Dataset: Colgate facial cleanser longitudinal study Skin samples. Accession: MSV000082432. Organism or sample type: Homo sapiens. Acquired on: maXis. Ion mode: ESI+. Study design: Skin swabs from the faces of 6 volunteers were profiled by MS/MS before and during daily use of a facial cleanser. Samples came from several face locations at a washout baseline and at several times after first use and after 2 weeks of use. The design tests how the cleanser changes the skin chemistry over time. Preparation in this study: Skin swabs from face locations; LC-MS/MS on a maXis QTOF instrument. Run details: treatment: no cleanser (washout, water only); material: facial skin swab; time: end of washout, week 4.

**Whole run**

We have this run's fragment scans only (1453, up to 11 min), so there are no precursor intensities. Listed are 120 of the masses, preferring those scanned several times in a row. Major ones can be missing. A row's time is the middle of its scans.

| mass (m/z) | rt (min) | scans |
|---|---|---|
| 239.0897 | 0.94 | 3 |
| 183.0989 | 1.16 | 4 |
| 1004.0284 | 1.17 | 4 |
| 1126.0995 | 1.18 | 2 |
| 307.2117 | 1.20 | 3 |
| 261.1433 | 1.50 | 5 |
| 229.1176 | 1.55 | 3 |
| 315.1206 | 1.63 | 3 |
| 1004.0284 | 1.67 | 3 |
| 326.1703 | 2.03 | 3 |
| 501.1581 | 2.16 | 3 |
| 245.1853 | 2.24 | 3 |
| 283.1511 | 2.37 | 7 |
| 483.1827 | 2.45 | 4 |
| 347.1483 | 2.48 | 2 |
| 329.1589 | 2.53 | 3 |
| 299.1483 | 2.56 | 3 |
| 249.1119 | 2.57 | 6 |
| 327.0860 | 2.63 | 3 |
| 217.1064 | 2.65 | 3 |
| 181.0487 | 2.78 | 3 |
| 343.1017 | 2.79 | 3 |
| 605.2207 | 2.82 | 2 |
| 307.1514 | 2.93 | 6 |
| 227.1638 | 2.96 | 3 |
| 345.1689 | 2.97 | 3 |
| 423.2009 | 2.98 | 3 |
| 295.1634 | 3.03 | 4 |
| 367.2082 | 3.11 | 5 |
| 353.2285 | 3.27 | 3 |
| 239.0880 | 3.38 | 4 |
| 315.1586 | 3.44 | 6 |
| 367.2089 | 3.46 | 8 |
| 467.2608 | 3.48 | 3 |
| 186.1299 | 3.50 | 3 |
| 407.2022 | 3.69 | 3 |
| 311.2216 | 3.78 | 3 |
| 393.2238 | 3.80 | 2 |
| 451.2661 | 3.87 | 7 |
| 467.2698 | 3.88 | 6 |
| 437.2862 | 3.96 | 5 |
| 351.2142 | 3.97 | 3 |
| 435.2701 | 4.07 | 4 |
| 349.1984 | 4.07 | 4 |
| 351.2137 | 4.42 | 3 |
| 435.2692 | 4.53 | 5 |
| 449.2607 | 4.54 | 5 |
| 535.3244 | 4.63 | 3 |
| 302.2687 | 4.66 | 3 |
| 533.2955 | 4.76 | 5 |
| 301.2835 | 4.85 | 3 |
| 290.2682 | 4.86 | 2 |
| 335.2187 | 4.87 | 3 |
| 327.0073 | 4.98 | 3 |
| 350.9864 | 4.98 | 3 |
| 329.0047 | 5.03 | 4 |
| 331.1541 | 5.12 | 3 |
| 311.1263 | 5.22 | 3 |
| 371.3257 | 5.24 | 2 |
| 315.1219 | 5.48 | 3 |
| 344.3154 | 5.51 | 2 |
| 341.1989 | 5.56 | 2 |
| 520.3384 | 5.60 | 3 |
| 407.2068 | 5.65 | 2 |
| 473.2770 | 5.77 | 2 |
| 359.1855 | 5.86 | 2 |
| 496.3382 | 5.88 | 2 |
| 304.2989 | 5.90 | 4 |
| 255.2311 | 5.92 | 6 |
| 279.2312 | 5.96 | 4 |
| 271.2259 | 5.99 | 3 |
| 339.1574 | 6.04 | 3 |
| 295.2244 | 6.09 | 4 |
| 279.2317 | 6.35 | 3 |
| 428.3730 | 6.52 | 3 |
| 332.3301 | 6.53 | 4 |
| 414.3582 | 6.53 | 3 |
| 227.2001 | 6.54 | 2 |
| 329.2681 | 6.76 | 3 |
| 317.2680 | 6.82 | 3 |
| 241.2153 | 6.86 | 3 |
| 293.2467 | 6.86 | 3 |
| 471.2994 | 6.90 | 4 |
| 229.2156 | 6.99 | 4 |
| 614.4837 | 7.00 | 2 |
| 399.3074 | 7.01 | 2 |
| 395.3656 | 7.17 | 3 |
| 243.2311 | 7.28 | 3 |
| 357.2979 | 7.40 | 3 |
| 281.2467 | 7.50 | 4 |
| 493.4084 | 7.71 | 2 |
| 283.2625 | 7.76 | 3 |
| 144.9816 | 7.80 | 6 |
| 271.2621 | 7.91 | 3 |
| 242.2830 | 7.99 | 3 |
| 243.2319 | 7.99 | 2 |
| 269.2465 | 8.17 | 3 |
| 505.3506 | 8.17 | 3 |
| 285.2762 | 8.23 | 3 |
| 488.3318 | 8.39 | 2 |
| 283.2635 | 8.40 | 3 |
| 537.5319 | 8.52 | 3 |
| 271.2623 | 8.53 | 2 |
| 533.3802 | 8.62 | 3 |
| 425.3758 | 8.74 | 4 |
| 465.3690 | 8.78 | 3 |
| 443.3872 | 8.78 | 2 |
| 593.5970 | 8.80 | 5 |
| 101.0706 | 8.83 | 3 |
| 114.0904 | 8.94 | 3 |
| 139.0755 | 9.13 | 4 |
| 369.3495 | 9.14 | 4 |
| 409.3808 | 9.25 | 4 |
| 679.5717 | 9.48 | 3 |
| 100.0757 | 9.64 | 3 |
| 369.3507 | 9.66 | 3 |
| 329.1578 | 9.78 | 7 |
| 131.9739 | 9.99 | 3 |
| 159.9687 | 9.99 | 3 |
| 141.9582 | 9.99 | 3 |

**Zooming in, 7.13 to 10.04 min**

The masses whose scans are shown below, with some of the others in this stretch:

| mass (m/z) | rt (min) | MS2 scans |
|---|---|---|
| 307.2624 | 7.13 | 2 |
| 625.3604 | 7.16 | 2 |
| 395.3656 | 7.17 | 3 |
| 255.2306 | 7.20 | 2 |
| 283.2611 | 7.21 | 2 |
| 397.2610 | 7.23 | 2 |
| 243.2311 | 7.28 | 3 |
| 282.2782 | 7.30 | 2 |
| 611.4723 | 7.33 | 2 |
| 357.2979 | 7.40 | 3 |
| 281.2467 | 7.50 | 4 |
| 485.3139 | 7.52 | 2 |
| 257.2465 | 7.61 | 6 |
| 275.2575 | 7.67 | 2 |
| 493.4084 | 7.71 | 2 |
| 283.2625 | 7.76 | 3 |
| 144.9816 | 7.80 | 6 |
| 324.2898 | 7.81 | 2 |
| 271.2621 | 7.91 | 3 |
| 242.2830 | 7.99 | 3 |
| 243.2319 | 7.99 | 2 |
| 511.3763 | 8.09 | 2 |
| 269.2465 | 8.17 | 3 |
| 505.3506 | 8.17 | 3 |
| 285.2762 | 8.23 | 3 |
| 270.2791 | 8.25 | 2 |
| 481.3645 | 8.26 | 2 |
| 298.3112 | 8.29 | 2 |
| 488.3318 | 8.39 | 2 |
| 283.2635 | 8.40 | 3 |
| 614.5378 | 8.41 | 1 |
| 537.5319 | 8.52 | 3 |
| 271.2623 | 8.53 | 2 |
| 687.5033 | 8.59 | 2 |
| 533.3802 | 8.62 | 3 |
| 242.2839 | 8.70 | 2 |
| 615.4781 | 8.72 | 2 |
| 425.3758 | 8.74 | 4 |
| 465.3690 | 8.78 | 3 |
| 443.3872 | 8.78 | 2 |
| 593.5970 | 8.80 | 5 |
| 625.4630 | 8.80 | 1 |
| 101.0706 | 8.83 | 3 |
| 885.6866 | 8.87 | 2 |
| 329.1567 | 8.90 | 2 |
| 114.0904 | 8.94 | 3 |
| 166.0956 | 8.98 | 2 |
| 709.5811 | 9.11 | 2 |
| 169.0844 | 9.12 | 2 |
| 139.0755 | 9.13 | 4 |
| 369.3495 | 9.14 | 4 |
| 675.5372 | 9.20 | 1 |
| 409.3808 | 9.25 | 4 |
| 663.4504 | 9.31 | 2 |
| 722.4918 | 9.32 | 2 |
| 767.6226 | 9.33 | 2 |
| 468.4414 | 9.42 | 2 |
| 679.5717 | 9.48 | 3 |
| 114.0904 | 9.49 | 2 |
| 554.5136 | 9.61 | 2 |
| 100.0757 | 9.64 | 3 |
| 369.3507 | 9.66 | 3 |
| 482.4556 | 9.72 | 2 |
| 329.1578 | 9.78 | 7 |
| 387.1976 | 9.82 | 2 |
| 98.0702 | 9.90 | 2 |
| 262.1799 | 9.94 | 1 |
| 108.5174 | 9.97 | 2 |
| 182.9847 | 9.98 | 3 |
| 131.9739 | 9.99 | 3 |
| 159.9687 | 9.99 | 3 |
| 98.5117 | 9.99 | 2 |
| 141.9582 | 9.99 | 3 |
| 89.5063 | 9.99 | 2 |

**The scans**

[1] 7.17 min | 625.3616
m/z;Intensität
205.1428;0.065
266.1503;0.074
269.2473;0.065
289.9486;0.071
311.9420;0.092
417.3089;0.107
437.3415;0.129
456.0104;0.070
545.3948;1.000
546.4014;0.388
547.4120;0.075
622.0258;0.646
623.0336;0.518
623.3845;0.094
Ion formula probably C28H58NaO11S+. This scan alone may not settle the call.

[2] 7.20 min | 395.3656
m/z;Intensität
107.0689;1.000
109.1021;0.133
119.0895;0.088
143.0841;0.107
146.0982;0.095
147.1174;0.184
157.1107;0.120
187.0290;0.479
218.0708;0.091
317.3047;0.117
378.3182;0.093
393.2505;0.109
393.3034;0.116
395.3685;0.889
Ion formula C29H47+; adduct and structure open. This scan alone may not settle the call. Some main peaks are unassigned, so the spectrum may be mixed.

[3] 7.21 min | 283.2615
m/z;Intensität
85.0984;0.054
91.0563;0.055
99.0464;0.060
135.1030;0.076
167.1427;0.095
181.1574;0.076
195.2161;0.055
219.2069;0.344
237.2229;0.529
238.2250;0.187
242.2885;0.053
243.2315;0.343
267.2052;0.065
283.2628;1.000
Likely the lipid FA 16:1 ethyl ester (C18H34O2, [M+H]+).
Annotated peaks: 283.2628: C18H35O2+ precursor; 243.2315: C15H31O2+ (loss of C3H4); 237.2229: C16H29O+ (loss of C2H6O); 181.1574: C12H21O+; 167.1427: C11H19O+

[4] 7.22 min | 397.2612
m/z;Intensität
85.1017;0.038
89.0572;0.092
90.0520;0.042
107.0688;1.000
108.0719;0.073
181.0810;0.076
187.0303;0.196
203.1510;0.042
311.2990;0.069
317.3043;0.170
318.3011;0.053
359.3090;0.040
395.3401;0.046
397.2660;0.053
Ion formula probably C19H41O6S+. This scan alone may not settle the call.
Annotated peaks: 317.3043: C19H41O3+ (loss of SO3); 107.0688: C4H11O3+
Possible structures for C19H40O6S [M+H]+ (probability): CCCCCCCCCCCC(CCS(=O)(=O)O)COCCOCCO 0.13; 2-(2-pentadecoxyethoxy)ethyl hydrogen sulfate, CCCCCCCCCCCCCCCOCCOCCOS(=O)(=O)O 0.03; something else 0.84

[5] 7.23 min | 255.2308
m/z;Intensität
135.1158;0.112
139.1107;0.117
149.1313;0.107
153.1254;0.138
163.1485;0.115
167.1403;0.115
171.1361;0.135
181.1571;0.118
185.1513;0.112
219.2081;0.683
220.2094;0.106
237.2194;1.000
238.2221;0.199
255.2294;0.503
Ion formula C16H31O2+; adduct and structure open. This scan alone may not settle the call.

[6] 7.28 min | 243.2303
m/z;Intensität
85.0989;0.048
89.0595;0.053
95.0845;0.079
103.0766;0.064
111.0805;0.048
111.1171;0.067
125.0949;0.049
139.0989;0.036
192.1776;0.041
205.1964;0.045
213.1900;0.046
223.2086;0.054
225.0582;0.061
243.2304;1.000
C15H31O2+; most likely C15H30O2 as [M+H]+. No structure assigned.

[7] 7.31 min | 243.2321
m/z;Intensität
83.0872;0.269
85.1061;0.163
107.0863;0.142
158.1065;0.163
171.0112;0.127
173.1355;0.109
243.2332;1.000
Ion formula C15H31O2+; adduct and structure open. This scan alone may not settle the call.

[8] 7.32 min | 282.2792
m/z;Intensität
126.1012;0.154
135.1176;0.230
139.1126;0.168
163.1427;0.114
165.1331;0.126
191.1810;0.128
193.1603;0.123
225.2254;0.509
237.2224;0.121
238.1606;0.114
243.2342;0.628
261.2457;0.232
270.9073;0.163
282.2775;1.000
Ion formula C18H36NO+; adduct and structure open. This scan alone may not settle the call. Some main peaks are unassigned, so the spectrum may be mixed.

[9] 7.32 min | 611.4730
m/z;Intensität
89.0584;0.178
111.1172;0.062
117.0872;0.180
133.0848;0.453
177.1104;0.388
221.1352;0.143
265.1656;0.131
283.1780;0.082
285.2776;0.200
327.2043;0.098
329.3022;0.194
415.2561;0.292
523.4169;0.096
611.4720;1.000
[M+H]+ of C32H66O10; a weak lead is CCCCCCCCCCCCCCOCCOCCOCCOCCOCCOCCOCCOCCOCCO or something close to it.
Annotated peaks: 611.4720: C32H67O10+ precursor; 523.4169: C28H59O8+ (loss of C4H8O2); 415.2561: C18H39O10+; 329.3022: C20H41O3+; 285.2776: C18H37O2+; 265.1656: C12H25O6+; 177.1104: C8H17O4+; 133.0848: C6H13O3+; 111.1172: C8H15+; 89.0584: C4H9O2+

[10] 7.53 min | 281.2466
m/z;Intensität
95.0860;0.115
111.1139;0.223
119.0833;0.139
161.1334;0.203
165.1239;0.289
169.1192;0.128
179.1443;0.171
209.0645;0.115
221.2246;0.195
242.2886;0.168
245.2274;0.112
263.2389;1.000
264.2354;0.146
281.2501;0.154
Ion formula C18H33O2+; adduct and structure open.

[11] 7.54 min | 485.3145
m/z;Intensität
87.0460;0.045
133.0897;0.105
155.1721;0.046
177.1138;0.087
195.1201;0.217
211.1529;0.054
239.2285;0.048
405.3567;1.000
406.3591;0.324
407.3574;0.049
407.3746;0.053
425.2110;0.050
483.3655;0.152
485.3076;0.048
Ion formula probably C23H49O8S+. This ion alone may not settle the call.
Annotated peaks: 405.3567: C23H49O5+ (loss of SO3); 195.1201: C12H19S+

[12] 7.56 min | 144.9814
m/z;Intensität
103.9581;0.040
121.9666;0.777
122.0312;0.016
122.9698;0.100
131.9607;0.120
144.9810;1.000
Reads as inorganic or metal-containing ion.

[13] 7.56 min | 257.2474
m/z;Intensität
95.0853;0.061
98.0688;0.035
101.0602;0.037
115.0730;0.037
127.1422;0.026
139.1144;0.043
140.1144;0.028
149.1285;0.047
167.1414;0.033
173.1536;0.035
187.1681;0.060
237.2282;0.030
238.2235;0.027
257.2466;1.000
Ion formula C16H33O2+; adduct and structure open.

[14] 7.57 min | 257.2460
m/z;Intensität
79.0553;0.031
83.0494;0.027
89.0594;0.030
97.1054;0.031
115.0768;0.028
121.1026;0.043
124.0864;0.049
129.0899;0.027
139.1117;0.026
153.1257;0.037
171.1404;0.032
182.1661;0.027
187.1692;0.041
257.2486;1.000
Ion formula probably C16H33O2+.

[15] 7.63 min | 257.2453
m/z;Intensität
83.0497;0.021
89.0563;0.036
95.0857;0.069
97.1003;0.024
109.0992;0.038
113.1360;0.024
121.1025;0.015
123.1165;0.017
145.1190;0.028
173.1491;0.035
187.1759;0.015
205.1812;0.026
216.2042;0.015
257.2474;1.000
Ion formula C16H33O2+; adduct and structure open. This scan alone may not settle the call.

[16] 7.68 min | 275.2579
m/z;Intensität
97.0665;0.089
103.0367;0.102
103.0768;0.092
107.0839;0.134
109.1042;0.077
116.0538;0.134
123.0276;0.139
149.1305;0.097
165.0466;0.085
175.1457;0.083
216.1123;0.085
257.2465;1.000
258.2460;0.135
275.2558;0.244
Ion formula probably C16H35O3+. This scan alone may not settle the call.
Annotated peaks: 275.2558: C16H35O3+ precursor; 257.2465: C16H33O2+ (loss of H2O)

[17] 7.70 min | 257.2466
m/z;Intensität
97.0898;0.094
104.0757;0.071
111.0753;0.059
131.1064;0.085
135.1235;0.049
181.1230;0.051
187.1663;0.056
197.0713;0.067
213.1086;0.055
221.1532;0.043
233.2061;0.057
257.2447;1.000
Ion formula C16H33O2+; adduct and structure open. This scan alone may not settle the call.

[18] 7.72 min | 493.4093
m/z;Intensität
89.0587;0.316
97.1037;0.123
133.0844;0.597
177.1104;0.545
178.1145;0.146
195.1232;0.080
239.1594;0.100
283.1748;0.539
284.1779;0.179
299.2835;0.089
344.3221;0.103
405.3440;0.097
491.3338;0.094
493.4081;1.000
Ion formula probably C27H57O7+.
Annotated peaks: 493.4081: C27H57O7+ precursor; 283.1748: C12H27O7+; 195.1232: C8H19O5+
Possible structures for C27H56O7 [M+H]+ (probability): CCCCCCCCCCCCCCCOCCOCCOCCOCCOCCOCCO 0.15; CC(C)CCCC(C)CCCC(C)CCOCCOCCOCCOCCOCCOCCO 0.03; something else 0.82

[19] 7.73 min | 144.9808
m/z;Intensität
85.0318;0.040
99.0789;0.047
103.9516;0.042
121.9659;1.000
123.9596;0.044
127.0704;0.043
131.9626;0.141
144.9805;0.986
Reads as inorganic or metal-containing ion.

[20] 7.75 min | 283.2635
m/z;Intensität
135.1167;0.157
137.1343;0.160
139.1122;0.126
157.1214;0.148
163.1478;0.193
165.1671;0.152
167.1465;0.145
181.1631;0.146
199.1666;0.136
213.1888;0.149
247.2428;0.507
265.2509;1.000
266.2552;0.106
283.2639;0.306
Ion formula C18H35O2+; adduct and structure open. This scan alone may not settle the call.
Annotated peaks: 283.2639: C18H35O2+ precursor; 265.2509: C18H33O+ (loss of H2O); 247.2428: C18H31+ (loss of 2 H2O); 157.1214: C9H17O2+; 139.1122: C9H15O+; 135.1167: C10H15+

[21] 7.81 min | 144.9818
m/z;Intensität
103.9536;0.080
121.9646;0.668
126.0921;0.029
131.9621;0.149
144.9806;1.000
Reads as inorganic or metal-containing ion.

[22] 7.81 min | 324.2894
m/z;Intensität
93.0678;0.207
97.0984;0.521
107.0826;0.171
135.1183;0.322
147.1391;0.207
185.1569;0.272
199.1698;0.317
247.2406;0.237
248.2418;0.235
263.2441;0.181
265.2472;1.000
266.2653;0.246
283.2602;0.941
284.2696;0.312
Ion formula C20H38NO2+; adduct and structure open. Some main peaks are unassigned, so the spectrum may be mixed.

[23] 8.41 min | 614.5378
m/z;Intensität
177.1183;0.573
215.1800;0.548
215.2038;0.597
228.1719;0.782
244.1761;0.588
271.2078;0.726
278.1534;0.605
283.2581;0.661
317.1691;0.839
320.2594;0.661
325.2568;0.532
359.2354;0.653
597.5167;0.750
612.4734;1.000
Ion formula probably C36H72NO6+. This scan alone may not settle the call. Some main peaks are unassigned, so the spectrum may be mixed.

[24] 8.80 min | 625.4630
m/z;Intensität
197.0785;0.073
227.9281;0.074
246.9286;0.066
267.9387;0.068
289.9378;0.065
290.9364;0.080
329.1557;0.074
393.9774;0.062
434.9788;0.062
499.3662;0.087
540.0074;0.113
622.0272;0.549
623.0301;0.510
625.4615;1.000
Unassigned.

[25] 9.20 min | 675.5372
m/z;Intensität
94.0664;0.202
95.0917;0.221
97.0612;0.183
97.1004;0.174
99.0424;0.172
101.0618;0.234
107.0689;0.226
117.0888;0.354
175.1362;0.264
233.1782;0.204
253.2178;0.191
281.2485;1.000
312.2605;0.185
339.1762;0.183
Fragments with one fitting formula: 107.0689 C4H11O3+, 97.1004 C7H13+.

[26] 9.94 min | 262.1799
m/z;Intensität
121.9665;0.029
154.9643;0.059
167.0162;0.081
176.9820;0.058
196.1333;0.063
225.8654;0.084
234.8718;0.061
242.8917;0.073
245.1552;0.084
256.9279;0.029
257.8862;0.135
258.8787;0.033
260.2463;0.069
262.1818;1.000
Ion formula probably C16H24NO2+.

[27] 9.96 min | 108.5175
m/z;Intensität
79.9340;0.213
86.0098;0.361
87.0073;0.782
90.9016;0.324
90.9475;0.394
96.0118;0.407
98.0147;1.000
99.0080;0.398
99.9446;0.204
Reads as inorganic or metal-containing ion. This scan alone may not settle the call.

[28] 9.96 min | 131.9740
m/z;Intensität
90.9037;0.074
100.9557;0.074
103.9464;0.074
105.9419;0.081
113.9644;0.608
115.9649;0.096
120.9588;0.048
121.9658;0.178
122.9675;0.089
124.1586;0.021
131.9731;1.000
Probably not a sample metabolite as such: iron adduct ion, FeC2H6NO2+. This scan alone may not settle the call.

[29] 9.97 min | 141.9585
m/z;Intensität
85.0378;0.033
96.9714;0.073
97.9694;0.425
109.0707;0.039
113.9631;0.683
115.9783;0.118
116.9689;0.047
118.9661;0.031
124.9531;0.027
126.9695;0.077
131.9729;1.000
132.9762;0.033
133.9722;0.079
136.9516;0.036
Reads as inorganic or metal-containing ion.

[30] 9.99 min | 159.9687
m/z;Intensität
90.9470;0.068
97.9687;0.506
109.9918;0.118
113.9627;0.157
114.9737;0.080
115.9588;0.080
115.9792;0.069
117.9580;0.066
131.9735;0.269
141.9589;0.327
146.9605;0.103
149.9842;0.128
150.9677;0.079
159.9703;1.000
Ion formula probably C4H2NO4S+. This scan alone may not settle the call.
Annotated peaks: 159.9703: C4H2NO4S+ precursor; 141.9589: C4NO3S+ (loss of H2O); 131.9735: C3H2NO3S+ (loss of CO); 117.9580: C2NO3S+ (loss of C2H2O); 115.9792: C3H2NO2S+ (loss of CO2); 97.9687: C3NOS+ (loss of CH2O3)

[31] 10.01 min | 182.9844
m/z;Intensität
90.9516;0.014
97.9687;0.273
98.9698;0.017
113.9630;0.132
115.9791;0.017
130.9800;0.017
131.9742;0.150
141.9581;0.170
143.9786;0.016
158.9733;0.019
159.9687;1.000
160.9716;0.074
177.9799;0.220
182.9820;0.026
Reads as inorganic or metal-containing ion.

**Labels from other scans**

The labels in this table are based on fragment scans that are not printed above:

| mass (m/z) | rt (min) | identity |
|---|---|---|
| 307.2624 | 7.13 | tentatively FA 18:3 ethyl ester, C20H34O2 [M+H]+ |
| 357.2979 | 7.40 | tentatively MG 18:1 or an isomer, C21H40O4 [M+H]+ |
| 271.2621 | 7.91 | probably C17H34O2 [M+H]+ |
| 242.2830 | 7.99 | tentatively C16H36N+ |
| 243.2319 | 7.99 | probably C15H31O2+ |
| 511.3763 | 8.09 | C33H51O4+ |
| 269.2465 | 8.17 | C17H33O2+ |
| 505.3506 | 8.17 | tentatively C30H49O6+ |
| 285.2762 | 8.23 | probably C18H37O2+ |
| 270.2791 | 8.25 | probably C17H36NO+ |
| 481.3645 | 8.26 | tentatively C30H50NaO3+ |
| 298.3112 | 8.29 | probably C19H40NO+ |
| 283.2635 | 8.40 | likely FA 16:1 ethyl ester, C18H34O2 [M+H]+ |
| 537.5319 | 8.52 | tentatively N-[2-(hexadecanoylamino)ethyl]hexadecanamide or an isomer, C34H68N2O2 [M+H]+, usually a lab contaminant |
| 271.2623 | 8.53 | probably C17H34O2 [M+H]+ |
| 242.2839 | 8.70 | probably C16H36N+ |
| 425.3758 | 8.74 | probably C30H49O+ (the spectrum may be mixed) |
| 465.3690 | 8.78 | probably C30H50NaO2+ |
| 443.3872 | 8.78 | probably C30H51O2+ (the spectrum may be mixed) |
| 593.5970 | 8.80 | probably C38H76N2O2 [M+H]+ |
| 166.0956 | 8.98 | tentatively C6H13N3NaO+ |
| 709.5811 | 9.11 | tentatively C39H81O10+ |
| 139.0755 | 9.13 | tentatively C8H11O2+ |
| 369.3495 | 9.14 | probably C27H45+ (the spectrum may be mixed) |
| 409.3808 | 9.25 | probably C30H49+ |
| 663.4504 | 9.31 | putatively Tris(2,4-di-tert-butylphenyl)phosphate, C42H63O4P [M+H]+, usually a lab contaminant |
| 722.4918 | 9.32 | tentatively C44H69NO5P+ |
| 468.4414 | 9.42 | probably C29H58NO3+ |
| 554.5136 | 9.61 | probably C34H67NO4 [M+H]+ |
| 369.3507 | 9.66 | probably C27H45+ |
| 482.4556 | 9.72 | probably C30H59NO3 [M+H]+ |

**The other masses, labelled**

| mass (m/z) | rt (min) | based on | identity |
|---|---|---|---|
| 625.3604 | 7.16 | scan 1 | tentatively C28H58NaO11S+ |
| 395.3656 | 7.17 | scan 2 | probably C29H47+ (the spectrum may be mixed) |
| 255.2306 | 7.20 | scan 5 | probably C16H31O2+ |
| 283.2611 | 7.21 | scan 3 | likely FA 16:1 ethyl ester, C18H34O2 [M+H]+ |
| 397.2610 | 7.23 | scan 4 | tentatively C19H41O6S+ |
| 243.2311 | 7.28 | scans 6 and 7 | probably C15H30O2 [M+H]+ |
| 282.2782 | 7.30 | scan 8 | probably C18H36NO+ (the spectrum may be mixed) |
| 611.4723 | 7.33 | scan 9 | tentatively CCCCCCCCCCCCCCOCCOCCOCCOCCOCCOCCOCCOCCOCCO or an isomer, C32H66O10 [M+H]+, usually a lab contaminant |
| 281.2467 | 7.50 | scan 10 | probably C18H33O2+ |
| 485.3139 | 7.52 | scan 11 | tentatively C23H49O8S+ |
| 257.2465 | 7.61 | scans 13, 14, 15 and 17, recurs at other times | probably C16H33O2+ (perhaps background, or a peak's tail) |
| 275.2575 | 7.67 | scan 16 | tentatively C16H35O3+ |
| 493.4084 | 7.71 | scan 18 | tentatively C27H57O7+ |
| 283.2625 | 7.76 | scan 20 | probably C18H35O2+ |
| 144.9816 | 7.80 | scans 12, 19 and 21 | probably an inorganic or metal-containing ion |
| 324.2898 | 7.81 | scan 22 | probably C20H38NO2+ (the spectrum may be mixed) |
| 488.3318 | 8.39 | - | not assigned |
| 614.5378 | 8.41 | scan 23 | tentatively C36H72NO6+ (the spectrum may be mixed) |
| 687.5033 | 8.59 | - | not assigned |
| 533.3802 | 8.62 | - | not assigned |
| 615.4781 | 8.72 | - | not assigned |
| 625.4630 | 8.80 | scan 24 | not assigned |
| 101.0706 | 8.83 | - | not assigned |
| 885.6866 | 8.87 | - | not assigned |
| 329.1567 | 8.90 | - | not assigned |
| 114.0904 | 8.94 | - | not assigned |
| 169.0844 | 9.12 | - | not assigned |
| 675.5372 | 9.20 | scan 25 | not assigned |
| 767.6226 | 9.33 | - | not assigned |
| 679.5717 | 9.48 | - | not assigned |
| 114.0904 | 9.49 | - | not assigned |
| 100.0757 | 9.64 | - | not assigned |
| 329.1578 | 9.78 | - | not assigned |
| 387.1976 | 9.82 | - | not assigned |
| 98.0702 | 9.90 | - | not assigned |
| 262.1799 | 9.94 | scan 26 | tentatively C16H24NO2+ |
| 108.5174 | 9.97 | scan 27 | probably an inorganic or metal-containing ion |
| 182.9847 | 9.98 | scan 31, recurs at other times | probably an inorganic or metal-containing ion (perhaps background, or a peak's tail) |
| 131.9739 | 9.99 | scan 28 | probably an iron adduct ion |
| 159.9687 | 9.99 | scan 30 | tentatively C4H2NO4S+ |
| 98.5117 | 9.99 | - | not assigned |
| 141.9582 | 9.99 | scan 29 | probably an inorganic or metal-containing ion |
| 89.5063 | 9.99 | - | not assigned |